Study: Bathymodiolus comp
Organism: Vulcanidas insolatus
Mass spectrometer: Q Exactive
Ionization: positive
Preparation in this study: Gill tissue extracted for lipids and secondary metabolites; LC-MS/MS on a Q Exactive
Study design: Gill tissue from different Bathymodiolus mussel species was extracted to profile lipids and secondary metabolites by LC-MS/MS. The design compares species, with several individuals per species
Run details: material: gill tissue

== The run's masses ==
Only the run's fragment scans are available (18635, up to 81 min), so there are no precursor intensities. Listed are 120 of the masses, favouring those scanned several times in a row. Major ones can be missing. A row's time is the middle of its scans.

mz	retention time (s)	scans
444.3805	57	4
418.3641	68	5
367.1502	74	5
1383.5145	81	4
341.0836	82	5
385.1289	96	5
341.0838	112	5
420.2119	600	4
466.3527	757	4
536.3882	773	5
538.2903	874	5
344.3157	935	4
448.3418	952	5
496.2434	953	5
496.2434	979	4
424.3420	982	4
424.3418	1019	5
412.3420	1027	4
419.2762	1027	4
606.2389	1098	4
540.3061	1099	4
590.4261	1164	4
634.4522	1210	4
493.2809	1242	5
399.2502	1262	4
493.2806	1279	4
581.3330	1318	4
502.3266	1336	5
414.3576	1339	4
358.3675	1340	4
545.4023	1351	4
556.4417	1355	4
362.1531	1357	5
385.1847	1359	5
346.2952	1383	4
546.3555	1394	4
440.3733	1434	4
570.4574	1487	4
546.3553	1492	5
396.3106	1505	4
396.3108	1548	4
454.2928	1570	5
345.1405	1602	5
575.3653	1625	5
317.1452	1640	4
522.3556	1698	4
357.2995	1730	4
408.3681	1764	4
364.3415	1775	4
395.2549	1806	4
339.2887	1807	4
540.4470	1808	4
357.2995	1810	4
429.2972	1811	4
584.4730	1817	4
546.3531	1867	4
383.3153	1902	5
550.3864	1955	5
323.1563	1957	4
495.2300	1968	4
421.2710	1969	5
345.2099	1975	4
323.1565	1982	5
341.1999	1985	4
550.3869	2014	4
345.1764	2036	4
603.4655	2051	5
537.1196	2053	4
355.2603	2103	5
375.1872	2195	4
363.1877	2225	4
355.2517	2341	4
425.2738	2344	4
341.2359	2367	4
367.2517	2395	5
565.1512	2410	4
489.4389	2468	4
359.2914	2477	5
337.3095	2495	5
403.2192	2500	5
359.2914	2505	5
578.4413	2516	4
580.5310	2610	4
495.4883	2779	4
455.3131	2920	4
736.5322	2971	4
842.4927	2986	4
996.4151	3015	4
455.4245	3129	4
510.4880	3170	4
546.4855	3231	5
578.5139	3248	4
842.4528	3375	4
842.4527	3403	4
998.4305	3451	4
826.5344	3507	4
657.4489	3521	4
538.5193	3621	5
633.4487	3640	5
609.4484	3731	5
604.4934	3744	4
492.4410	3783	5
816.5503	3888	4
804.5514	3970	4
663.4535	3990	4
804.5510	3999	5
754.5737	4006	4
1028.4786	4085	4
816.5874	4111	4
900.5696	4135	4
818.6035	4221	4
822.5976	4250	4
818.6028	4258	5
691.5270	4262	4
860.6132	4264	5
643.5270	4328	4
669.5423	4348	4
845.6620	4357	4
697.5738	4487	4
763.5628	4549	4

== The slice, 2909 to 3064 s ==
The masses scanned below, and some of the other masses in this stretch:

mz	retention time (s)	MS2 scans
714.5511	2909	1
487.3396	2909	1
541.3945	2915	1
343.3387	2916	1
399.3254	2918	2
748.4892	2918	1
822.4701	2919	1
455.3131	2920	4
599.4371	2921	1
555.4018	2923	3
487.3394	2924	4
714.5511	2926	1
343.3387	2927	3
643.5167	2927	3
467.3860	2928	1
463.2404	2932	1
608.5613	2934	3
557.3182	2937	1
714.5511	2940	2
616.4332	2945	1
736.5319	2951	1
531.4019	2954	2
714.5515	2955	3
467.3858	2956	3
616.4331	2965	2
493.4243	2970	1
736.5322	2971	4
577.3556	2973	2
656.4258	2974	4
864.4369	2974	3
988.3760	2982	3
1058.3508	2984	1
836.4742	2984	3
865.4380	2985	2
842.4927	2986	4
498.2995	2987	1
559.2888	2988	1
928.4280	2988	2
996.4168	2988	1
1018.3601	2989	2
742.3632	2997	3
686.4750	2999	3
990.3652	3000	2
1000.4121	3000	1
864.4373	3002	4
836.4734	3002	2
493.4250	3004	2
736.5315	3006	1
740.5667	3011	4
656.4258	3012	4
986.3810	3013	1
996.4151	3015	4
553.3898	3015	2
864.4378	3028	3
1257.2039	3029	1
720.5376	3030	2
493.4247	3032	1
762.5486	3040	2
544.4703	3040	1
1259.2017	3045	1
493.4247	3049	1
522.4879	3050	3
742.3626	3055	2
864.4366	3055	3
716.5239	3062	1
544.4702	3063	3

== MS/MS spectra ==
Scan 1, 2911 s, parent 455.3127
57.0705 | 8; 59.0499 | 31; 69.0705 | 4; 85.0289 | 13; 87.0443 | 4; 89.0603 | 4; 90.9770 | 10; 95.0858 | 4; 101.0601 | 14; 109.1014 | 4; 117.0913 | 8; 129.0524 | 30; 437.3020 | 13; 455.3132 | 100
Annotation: Tentative composition C27H44NaO4+. This ion alone may not settle the call.
Assigned peaks: 455.3132 = precursor; 129.0524 = C4H10NaO3+; 117.0913 = C6H13O2+; 109.1014 = C8H13+; 101.0601 = C5H9O2+; 95.0858 = C7H11+; 87.0443 = C4H7O2+; 85.0289 = C4H5O2+; 69.0705 = C5H9+; 59.0499 = C3H7O+; 57.0705 = C4H9+

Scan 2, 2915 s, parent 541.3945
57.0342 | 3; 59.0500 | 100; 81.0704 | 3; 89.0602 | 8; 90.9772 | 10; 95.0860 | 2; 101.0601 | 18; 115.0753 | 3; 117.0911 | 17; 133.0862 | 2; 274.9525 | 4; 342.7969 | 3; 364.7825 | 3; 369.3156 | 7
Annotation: [M+H]+ of C27H56O10; best candidate, uncertain: PPG (9), CC(O)COC(C)COC(C)COC(C)COC(C)COC(C)COC(C)COC(C)COC(C)CO. Class: Organooxygen compounds.
Chance of each structure for C27H56O10 [M+H]+: PPG (9), CC(O)COC(C)COC(C)COC(C)COC(C)COC(C)COC(C)COC(C)COC(C)CO 0.62; other 0.38
Assigned peaks: 117.0911 = C6H13O2+; 101.0601 = C5H9O2+; 89.0602 = C4H9O2+; 59.0500 = C3H7O+

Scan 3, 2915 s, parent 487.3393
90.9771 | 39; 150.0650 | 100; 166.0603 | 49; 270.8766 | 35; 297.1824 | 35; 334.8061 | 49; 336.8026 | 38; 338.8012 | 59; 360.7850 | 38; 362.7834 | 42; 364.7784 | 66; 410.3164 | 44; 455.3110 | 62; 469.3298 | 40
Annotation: Losses from the precursor: H2O to 469.3298.

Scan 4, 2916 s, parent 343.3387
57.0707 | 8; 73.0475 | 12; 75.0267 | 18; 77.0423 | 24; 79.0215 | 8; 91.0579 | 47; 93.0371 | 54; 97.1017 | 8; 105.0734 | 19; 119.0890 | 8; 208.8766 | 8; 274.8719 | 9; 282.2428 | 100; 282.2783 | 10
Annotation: Fragments with one fitting formula: 97.1017 C7H13+.

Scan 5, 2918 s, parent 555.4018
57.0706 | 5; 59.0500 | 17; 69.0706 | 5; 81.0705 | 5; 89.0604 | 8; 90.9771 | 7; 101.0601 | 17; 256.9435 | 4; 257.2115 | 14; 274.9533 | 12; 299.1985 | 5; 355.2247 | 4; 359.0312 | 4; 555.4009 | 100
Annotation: Tentative composition C33H56NaO5+.
Assigned peaks: 555.4009 = precursor; 355.2247 = C21H32NaO3+; 299.1985 = C18H28NaO2+; 257.2115 = C15H29O3+; 101.0601 = C5H9O2+; 81.0705 = C6H9+; 69.0706 = C5H9+; 59.0500 = C3H7O+; 57.0706 = C4H9+

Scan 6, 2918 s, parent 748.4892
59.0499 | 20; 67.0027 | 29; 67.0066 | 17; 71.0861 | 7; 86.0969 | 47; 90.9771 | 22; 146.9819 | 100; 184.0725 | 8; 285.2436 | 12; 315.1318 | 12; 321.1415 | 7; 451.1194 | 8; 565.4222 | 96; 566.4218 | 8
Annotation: Likely formula C40H72NO8P ([M+Na]+, ion C40H72NNaO8P+). Class: Glycerophospholipids.
Assigned peaks: 566.4218 = C29H61NO7P+; 285.2436 = C17H33O3+; 146.9819 = C2H5NaO4P+; 86.0969 = C5H12N+; 71.0861 = C5H11+; 59.0499 = C3H7O+

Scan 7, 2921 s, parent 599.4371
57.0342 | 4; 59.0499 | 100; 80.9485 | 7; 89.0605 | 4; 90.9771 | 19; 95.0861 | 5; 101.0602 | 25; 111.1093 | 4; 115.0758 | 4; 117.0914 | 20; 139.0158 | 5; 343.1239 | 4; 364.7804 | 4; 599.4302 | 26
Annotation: [M+H]+ of C30H62O11; a weak lead is CC(O)COC(C)COC(C)COC(C)COC(C)COCC(C)OCC(C)OCC(C)OCC(C)OCC(C)O or something close to it. Class: Organooxygen compounds.
Assigned peaks: 117.0914 = C6H13O2+; 115.0758 = C6H11O2+; 101.0602 = C5H9O2+; 95.0861 = C7H11+; 89.0605 = C4H9O2+; 59.0499 = C3H7O+; 57.0342 = C3H5O+

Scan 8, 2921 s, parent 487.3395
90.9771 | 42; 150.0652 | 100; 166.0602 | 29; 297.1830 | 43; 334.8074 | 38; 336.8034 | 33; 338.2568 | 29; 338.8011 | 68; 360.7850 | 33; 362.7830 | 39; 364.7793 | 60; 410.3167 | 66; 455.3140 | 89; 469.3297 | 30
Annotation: Losses from the precursor: H2O to 469.3297, CH4O to 455.3140.

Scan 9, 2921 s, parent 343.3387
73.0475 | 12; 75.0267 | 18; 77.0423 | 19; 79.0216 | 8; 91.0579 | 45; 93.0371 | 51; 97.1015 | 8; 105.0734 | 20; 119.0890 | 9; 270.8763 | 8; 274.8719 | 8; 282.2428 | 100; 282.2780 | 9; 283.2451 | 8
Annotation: Fragments with one fitting formula: 97.1015 C7H13+.

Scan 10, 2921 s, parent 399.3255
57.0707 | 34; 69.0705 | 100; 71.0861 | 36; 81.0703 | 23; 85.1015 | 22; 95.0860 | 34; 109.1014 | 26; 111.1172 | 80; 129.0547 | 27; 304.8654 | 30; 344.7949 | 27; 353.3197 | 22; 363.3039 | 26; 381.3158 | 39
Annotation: Losses from the precursor: H2O to 381.3158. Fragments with one fitting formula: 129.0547 C6H9O3+, 111.1172 C8H15+, 109.1014 C8H13+, 95.0860 C7H11+, 85.1015 C6H13+, 81.0703 C6H9+, 71.0861 C5H11+, 69.0705 C5H9+.

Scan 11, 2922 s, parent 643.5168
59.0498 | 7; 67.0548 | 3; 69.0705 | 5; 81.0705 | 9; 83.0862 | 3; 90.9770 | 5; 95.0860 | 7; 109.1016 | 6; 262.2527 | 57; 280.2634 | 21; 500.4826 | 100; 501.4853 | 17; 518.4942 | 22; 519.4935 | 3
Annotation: [M+H]+ of C36H71N2O5P; a weak lead is CCCCCCCCCC=CCCC=CC(O)C(COP(=O)(O)CCN)NC(=O)CCCCCCCCCCCCCCC or something close to it.
Chance of each structure for C36H71N2O5P [M+H]+: CCCCCCCCCC=CCCC=CC(O)C(COP(=O)(O)CCN)NC(=O)CCCCCCCCCCCCCCC 0.38; other 0.62
Assigned peaks: 518.4942 = C34H64NO2+; 500.4826 = C34H62NO+; 109.1016 = C8H13+; 95.0860 = C7H11+; 81.0705 = C6H9+; 69.0705 = C5H9+; 59.0498 = C3H7O+

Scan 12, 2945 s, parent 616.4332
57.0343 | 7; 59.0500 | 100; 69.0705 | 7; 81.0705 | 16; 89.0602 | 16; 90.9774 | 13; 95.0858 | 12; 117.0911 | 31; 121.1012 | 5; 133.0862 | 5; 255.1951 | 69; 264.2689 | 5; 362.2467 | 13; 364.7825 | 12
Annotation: A weak lead: PE 28:1, C33H64NO8P, [M+H-H2O]+. This ion alone may not settle the call.
Assigned peaks: 362.2467 = C18H37NO4P+; 264.2689 = C18H34N+; 121.1012 = C9H13+; 117.0911 = C6H13O2+; 95.0858 = C7H11+; 81.0705 = C6H9+; 69.0705 = C5H9+; 59.0500 = C3H7O+; 57.0343 = C3H5O+

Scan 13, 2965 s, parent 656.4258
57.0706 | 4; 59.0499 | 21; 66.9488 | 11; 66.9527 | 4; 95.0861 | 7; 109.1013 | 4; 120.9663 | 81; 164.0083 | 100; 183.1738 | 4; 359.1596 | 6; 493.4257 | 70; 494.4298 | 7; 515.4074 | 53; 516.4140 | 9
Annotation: Likely formula C33H64NO8P ([M+Na]+, ion C33H64NNaO8P+). Class: Glycerophospholipids.
Assigned peaks: 515.4074 = C31H56NaO4+; 359.1596 = C15H29NaO6P+; 164.0083 = C2H8NNaO4P+; 95.0861 = C7H11+; 59.0499 = C3H7O+

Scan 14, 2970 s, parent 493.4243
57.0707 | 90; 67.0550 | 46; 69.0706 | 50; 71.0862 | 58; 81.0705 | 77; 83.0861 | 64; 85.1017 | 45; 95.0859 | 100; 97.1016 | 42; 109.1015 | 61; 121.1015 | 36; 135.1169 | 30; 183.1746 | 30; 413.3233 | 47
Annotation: Tentative composition C31H57O4+.
Assigned peaks: 183.1746 = C12H23O+; 135.1169 = C10H15+; 121.1015 = C9H13+; 109.1015 = C8H13+; 97.1016 = C7H13+; 95.0859 = C7H11+; 85.1017 = C6H13+; 83.0861 = C6H11+; 81.0705 = C6H9+; 71.0862 = C5H11+; 69.0706 = C5H9+; 67.0550 = C5H7+; 57.0707 = C4H9+

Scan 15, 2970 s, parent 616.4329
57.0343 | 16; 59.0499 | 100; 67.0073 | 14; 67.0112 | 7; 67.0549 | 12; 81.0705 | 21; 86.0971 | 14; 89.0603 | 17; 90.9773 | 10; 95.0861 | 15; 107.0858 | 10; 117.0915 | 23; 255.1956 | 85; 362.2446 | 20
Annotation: A weak lead: PE 28:1, C33H64NO8P, [M+H-H2O]+. This ion alone may not settle the call.
Assigned peaks: 255.1956 = C15H27O3+; 117.0915 = C6H13O2+; 107.0858 = C8H11+; 95.0861 = C7H11+; 86.0971 = C5H12N+; 81.0705 = C6H9+; 67.0549 = C5H7+; 59.0499 = C3H7O+; 57.0343 = C3H5O+

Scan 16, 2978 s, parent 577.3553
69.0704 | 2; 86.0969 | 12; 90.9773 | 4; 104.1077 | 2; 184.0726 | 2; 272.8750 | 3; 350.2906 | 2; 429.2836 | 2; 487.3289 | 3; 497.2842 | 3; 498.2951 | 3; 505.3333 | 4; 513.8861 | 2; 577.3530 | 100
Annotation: Fragments with one fitting formula: 104.1077 C5H14NO+, 86.0969 C5H12N+, 69.0704 C5H9+.

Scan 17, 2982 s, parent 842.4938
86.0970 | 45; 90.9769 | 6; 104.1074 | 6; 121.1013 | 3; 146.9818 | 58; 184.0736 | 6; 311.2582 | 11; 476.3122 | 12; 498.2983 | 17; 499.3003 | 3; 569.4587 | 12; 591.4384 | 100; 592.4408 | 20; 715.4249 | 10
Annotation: Fragments with one fitting formula: 104.1074 C5H14NO+, 86.0970 C5H12N+.

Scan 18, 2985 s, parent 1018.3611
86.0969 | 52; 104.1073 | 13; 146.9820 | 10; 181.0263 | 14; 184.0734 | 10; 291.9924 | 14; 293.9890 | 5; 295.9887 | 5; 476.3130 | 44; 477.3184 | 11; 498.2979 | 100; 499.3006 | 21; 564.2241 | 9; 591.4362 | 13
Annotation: Fragments with one fitting formula: 104.1073 C5H14NO+, 86.0969 C5H12N+.

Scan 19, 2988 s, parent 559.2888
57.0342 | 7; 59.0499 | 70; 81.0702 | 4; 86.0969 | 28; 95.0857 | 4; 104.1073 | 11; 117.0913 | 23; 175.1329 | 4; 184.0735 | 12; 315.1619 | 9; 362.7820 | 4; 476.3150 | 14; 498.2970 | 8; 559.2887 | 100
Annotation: Fragments with one fitting formula: 117.0913 C6H13O2+, 104.1073 C5H14NO+, 95.0857 C7H11+, 86.0969 C5H12N+, 81.0702 C6H9+, 57.0342 C3H5O+.

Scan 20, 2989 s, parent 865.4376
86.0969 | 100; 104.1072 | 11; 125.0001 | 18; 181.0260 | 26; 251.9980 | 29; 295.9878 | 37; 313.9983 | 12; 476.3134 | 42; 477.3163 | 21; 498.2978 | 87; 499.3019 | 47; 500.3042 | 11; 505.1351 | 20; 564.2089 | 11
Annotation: Fragments with one fitting formula: 104.1072 C5H14NO+, 86.0969 C5H12N+.

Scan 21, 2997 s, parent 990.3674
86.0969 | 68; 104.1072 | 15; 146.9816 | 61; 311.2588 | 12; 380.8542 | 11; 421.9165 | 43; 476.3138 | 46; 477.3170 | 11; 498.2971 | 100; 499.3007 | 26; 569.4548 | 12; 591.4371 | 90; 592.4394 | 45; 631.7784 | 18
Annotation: Fragments with one fitting formula: 104.1072 C5H14NO+, 86.0969 C5H12N+.

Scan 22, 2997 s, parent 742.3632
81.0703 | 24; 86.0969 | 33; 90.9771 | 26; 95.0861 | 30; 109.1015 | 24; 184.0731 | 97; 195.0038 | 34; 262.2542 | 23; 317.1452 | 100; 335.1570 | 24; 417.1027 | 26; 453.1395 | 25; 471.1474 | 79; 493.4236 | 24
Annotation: Fragments with one fitting formula: 109.1015 C8H13+, 95.0861 C7H11+, 86.0969 C5H12N+, 81.0703 C6H9+.

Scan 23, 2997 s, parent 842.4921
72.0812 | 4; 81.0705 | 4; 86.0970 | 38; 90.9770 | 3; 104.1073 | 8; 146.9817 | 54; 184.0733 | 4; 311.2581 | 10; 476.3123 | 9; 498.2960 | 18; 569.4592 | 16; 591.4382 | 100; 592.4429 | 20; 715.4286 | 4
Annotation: Fragments with one fitting formula: 104.1073 C5H14NO+, 86.0970 C5H12N+.

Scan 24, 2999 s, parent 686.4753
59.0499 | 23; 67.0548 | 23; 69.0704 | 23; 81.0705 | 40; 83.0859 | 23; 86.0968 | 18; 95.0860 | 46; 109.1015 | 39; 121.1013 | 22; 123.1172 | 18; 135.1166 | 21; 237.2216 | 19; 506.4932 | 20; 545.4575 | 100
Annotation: Ion formula C37H69NO8P+; adduct and structure open.
Assigned peaks: 545.4575 = C35H61O4+; 506.4932 = C33H64NO2+; 237.2216 = C16H29O+; 135.1166 = C10H15+; 123.1172 = C9H15+; 121.1013 = C9H13+; 109.1015 = C8H13+; 95.0860 = C7H11+; 86.0968 = C5H12N+; 83.0859 = C6H11+; 81.0705 = C6H9+; 69.0704 = C5H9+; 67.0548 = C5H7+; 59.0499 = C3H7O+

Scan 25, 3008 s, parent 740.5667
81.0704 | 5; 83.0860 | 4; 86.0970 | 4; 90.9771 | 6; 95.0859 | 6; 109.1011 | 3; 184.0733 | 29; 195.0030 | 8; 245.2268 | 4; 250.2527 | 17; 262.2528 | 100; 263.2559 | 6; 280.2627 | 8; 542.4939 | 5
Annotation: [M+H]+ of HexCer 36:3;O3, C42H77NO9.
Assigned peaks: 542.4939 = C36H64NO2+; 262.2528 = C18H32N+; 245.2268 = C18H29+; 95.0859 = C7H11+; 81.0704 = C6H9+

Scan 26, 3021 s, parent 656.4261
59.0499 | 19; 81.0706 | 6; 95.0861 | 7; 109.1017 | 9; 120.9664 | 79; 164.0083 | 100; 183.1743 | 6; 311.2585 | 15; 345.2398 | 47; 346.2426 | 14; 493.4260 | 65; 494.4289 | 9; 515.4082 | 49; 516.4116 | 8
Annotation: Likely formula C33H64NO8P ([M+Na]+, ion C33H64NNaO8P+). Class: Glycerophospholipids.
Assigned peaks: 515.4082 = C31H56NaO4+; 311.2585 = C19H35O3+; 183.1743 = C12H23O+; 164.0083 = C2H8NNaO4P+; 109.1017 = C8H13+; 95.0861 = C7H11+; 81.0706 = C6H9+; 59.0499 = C3H7O+

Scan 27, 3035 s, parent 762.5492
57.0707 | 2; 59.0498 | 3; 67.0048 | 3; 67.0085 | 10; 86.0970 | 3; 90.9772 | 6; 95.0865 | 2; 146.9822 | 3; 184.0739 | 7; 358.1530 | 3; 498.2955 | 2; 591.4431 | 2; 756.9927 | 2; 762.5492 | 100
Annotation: Fragments with one fitting formula: 86.0970 C5H12N+, 59.0498 C3H7O+.

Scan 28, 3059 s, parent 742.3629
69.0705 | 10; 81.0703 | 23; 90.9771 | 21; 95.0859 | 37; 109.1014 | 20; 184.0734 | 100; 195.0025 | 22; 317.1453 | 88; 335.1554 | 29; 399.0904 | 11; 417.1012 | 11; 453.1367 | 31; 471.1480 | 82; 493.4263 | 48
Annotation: Fragments with one fitting formula: 109.1014 C8H13+, 95.0859 C7H11+, 81.0703 C6H9+, 69.0705 C5H9+.

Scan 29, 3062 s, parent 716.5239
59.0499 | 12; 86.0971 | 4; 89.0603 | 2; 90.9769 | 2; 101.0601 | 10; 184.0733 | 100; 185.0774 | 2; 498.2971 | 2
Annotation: Ion formula C39H75NO8P+; adduct and structure open.
Assigned peaks: 184.0733 = C5H15NO4P+; 101.0601 = C5H9O2+; 59.0499 = C3H7O+

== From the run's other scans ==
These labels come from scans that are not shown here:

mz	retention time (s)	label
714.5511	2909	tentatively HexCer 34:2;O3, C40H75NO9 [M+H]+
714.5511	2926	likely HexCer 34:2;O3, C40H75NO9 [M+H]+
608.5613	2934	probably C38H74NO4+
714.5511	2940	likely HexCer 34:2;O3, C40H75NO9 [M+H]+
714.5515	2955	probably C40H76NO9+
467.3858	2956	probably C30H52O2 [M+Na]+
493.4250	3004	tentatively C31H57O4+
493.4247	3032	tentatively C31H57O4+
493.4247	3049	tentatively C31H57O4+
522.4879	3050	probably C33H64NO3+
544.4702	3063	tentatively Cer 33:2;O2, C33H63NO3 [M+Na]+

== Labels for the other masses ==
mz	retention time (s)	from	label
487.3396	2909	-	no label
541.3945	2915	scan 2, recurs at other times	tentatively PPG (9), C27H56O10 [M+H]+, usually a lab contaminant (perhaps background, or a peak's tail)
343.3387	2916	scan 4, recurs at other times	no label (perhaps background, or a peak's tail)
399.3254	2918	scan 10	no label
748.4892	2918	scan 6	probably C40H72NO8P [M+Na]+
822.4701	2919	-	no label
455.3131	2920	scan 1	tentatively C27H44NaO4+
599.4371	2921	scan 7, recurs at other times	tentatively CC(O)COC(C)COC(C)COC(C)COC(C)COCC(C)OCC(C)OCC(C)OCC(C)OCC(C)O or an isomer, C30H62O11 [M+H]+, usually a lab contaminant (perhaps background, or a peak's tail)
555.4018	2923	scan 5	tentatively C33H56NaO5+
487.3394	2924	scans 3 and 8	no label
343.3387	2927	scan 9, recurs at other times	no label (perhaps background, or a peak's tail)
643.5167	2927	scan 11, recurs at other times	tentatively CCCCCCCCCC=CCCC=CC(O)C(COP(=O)(O)CCN)NC(=O)CCCCCCCCCCCCCCC or an isomer, C36H71N2O5P [M+H]+ (perhaps background, or a peak's tail)
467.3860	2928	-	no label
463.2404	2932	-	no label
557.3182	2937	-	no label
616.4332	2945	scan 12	tentatively PE 28:1, C33H64NO8P [M+H-H2O]+
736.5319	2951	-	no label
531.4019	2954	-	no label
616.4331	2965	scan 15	tentatively PE 28:1, C33H64NO8P [M+H-H2O]+
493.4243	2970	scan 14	tentatively C31H57O4+
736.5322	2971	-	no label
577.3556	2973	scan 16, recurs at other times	no label (perhaps background, or a peak's tail)
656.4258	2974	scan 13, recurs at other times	probably C33H64NO8P [M+Na]+ (perhaps background, or a peak's tail)
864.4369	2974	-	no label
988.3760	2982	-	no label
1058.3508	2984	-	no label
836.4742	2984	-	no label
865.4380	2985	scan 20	no label
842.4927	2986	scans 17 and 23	no label
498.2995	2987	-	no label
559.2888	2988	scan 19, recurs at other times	no label (perhaps background, or a peak's tail)
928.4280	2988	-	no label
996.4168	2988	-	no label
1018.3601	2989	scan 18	no label
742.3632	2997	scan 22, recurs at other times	no label (perhaps background, or a peak's tail)
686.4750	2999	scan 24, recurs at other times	C37H69NO8P+ (perhaps background, or a peak's tail)
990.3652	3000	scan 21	no label
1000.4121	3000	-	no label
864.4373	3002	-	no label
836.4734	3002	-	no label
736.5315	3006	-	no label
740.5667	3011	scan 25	HexCer 36:3;O3, C42H77NO9 [M+H]+
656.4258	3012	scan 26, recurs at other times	probably C33H64NO8P [M+Na]+ (perhaps background, or a peak's tail)
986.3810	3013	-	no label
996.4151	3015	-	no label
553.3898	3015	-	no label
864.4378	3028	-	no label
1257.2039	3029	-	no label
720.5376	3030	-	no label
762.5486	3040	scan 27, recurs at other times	no label (perhaps background, or a peak's tail)
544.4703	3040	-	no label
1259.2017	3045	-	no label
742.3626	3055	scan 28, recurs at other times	no label (perhaps background, or a peak's tail)
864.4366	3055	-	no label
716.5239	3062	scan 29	C39H75NO8P+